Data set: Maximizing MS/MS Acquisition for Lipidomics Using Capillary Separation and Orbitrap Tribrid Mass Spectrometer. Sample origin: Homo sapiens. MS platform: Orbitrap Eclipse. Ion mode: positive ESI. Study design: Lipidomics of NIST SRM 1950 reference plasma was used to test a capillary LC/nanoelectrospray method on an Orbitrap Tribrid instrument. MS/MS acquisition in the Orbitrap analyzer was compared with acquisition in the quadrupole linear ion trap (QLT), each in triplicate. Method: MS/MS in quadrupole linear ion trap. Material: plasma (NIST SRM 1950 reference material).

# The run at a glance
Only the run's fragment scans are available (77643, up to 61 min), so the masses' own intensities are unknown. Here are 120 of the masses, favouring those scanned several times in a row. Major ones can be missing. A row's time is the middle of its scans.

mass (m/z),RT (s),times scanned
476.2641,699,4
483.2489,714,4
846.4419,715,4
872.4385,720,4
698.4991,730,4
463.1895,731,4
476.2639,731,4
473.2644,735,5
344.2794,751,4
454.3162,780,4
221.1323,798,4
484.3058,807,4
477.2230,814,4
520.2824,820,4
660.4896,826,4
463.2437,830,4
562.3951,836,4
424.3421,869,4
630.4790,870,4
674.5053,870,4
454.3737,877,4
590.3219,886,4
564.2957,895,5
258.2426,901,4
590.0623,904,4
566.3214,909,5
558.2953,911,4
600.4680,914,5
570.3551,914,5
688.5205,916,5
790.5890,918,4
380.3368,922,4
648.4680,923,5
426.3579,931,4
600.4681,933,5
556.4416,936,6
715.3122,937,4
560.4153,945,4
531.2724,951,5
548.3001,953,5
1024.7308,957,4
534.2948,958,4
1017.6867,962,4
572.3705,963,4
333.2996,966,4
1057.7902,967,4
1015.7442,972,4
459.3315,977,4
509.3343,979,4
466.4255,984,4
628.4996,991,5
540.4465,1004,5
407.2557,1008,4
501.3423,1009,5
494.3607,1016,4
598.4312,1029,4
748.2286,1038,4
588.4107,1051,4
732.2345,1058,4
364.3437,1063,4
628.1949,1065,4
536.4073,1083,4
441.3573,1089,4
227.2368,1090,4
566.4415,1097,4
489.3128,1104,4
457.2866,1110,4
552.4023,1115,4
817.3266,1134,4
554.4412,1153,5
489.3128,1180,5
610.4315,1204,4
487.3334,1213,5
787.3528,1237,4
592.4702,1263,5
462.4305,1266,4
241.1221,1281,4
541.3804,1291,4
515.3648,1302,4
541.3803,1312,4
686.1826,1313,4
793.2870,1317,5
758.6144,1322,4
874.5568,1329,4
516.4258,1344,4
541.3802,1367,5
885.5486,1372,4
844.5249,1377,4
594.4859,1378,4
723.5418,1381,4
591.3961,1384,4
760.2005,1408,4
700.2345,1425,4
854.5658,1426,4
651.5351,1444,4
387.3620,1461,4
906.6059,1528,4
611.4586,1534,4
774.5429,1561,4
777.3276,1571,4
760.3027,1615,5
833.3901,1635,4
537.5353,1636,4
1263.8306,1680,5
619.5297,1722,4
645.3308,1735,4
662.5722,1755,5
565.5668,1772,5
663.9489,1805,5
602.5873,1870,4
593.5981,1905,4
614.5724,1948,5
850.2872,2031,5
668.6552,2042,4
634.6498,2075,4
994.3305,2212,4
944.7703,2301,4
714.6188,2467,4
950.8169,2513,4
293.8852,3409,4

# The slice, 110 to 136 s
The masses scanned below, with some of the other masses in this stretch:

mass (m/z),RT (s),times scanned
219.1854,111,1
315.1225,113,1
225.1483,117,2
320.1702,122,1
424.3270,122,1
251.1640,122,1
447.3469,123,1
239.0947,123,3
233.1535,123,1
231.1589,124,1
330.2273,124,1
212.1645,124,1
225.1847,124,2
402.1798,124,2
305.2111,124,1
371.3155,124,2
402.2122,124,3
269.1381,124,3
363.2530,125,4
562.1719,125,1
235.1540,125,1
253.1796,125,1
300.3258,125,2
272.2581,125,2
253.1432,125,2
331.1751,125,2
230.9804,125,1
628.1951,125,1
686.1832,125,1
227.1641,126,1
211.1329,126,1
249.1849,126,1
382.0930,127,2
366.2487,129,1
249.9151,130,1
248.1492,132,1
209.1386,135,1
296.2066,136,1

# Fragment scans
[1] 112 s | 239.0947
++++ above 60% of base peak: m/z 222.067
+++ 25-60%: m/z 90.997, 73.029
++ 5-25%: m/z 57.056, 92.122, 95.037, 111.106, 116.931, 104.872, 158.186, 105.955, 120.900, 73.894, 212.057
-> Losses from the precursor: NH3 to 222.067.

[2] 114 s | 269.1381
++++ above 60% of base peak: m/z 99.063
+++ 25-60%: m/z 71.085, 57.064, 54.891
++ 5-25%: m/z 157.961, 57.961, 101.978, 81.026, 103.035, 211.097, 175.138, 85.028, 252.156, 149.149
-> No annotation.

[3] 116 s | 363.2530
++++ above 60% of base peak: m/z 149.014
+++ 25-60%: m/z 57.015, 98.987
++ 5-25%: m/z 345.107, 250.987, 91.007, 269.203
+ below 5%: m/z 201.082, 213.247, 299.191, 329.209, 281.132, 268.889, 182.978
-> The ion is C22H35O4+. A better scan would help confirm this.

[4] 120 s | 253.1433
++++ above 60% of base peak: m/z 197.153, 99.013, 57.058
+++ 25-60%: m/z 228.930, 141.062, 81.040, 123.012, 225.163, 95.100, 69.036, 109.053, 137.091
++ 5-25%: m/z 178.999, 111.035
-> Ion formula probably C14H21O4+. Much of the strong signal is not assigned to this ion.

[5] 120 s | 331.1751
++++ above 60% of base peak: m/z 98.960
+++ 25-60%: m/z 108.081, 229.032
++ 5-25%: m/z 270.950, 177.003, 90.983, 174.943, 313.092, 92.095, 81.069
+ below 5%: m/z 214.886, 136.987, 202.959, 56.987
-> Not annotated.

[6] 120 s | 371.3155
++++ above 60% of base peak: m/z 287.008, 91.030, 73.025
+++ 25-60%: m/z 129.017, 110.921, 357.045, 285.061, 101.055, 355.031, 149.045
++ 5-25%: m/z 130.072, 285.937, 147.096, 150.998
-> Unknown.

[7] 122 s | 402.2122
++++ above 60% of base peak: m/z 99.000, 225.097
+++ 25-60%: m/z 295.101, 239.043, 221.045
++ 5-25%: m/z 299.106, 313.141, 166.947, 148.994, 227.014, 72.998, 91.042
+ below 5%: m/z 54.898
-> Reads as siloxane background ion. A better scan would help confirm this.

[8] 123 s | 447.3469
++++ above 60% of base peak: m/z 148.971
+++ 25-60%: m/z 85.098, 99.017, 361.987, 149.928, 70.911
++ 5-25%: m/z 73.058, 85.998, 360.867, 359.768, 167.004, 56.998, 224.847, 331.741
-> Ion formula probably C28H47O4+. Much of the strong signal is not assigned to this ion.

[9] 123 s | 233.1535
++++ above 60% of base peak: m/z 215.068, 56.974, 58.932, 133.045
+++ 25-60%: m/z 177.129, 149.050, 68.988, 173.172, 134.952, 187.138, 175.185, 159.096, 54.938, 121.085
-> Ion formula probably C15H21O2+. Much of the strong signal is not assigned to this ion.

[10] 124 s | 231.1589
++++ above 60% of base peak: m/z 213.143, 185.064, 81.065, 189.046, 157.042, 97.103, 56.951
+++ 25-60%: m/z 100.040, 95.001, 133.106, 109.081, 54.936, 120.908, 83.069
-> Ion formula probably C12H23O4+. Much of the strong signal is not assigned to this ion.

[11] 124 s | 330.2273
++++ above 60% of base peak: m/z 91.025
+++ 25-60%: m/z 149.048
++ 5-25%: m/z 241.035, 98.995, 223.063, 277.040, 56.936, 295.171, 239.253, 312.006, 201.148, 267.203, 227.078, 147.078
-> Ion formula probably C17H32NO5+. A better scan would help confirm this.

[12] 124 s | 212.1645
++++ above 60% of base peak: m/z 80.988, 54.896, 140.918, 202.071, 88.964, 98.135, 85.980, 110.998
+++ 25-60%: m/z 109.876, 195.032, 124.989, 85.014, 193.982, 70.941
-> Ion formula probably C12H22NO2+.

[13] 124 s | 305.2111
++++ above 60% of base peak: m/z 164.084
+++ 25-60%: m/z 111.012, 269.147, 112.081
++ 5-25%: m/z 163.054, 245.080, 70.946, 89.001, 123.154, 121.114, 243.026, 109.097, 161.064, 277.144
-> Ion formula probably C19H29O3+. Much of the strong signal is not assigned to this ion.

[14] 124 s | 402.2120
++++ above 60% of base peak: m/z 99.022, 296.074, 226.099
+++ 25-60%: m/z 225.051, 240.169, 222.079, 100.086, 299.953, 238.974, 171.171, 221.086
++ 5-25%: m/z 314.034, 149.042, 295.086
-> Reads as siloxane background ion. A better scan would help confirm this.

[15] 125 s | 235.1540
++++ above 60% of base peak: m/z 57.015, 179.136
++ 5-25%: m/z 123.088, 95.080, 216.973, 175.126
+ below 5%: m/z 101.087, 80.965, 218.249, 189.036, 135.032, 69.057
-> The ion is C11H23O5+. A better scan would help confirm this.

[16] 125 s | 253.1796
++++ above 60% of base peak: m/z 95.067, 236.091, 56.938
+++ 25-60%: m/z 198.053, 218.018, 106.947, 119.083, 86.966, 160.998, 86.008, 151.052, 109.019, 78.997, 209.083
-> Ion formula probably C15H25O3+. Another ion of the same compound would help confirm this. Much of the strong signal is not assigned to this ion.

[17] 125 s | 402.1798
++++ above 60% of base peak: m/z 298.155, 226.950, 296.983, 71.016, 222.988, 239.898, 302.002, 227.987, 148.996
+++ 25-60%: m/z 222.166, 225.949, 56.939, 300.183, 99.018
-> Not annotated.

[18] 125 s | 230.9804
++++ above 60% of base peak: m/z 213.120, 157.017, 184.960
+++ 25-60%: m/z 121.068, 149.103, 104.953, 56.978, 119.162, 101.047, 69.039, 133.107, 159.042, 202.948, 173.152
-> Losses from the precursor: C2H4 to 202.948.

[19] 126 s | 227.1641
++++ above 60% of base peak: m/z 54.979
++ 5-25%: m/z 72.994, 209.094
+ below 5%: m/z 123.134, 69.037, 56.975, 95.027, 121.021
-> The ion is C13H23O3+. A better scan would help confirm this. Much of the strong signal is not assigned to this ion.

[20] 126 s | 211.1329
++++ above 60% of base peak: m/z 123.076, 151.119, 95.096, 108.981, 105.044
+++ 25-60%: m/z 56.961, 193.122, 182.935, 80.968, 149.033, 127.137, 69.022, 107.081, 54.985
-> Ion formula probably C12H19O3+. Much of the strong signal is not assigned to this ion.

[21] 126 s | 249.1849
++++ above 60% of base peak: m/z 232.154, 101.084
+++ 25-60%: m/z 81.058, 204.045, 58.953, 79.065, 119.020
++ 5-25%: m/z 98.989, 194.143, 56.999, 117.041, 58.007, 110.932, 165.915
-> Unassigned.

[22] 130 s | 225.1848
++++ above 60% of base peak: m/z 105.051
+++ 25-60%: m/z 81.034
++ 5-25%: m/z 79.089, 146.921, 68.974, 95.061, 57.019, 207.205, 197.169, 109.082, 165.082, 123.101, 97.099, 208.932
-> Ion formula probably C14H25O2+.

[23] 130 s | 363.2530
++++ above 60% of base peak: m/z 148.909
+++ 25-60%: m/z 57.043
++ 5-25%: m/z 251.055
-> Ion formula probably C22H35O4+. Much of the strong signal is not assigned to this ion.

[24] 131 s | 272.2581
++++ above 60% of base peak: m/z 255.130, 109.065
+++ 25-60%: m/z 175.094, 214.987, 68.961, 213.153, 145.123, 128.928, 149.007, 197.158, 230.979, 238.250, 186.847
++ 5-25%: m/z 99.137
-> Ion formula probably C16H34NO2+. Much of the strong signal is not assigned to this ion.

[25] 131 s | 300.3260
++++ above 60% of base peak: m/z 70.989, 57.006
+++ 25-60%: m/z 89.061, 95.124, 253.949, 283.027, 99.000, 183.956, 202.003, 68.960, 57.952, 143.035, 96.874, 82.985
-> No confident match or formula.

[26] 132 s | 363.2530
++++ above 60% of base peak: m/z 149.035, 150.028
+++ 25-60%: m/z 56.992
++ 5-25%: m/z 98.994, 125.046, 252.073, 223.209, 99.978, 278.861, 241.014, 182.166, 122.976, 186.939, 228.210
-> Ion formula probably C22H35O4+. Much of the strong signal is not assigned to this ion.

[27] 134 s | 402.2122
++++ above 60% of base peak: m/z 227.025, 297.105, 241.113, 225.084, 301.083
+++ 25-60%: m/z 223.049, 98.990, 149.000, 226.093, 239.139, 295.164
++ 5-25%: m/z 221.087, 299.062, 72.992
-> Reads as siloxane background ion. A better scan would help confirm this.

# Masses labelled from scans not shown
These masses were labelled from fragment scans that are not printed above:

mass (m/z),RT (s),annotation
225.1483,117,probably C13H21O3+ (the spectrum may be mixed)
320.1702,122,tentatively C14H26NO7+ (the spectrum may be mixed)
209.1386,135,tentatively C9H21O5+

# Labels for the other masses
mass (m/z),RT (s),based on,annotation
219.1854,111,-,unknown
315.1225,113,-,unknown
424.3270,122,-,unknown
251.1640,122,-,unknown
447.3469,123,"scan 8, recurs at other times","tentatively C28H47O4+ (the spectrum may be mixed) (perhaps background, or a peak's tail)"
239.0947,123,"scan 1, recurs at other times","unknown (perhaps background, or a peak's tail)"
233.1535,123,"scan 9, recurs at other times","tentatively C15H21O2+ (the spectrum may be mixed) (perhaps background, or a peak's tail)"
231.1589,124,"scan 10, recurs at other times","tentatively C12H23O4+ (the spectrum may be mixed) (perhaps background, or a peak's tail)"
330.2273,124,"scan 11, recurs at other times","tentatively C17H32NO5+ (perhaps background, or a peak's tail)"
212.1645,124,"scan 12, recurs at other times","tentatively C12H22NO2+ (perhaps background, or a peak's tail)"
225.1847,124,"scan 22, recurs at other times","tentatively C14H25O2+ (perhaps background, or a peak's tail)"
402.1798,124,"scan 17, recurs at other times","unknown (perhaps background, or a peak's tail)"
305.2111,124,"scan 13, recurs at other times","tentatively C19H29O3+ (the spectrum may be mixed) (perhaps background, or a peak's tail)"
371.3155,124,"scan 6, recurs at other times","unknown (perhaps background, or a peak's tail)"
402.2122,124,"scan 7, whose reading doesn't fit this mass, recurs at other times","unknown (perhaps background, or a peak's tail)"
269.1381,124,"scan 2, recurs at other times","unknown (perhaps background, or a peak's tail)"
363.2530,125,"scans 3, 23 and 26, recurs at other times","probably C22H35O4+ (perhaps background, or a peak's tail)"
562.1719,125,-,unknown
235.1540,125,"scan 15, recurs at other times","probably C11H23O5+ (perhaps background, or a peak's tail)"
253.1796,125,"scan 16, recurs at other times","tentatively C15H25O3+ (the spectrum may be mixed) (perhaps background, or a peak's tail)"
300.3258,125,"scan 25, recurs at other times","unknown (perhaps background, or a peak's tail)"
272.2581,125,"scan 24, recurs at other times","tentatively C16H34NO2+ (the spectrum may be mixed) (perhaps background, or a peak's tail)"
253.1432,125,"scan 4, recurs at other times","tentatively C14H21O4+ (the spectrum may be mixed) (perhaps background, or a peak's tail)"
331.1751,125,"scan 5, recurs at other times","unknown (perhaps background, or a peak's tail)"
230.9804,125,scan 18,unknown
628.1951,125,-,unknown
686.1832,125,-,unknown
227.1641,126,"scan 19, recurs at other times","probably C13H23O3+ (the spectrum may be mixed) (perhaps background, or a peak's tail)"
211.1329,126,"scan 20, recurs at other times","tentatively C12H19O3+ (the spectrum may be mixed) (perhaps background, or a peak's tail)"
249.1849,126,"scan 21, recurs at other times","unknown (perhaps background, or a peak's tail)"
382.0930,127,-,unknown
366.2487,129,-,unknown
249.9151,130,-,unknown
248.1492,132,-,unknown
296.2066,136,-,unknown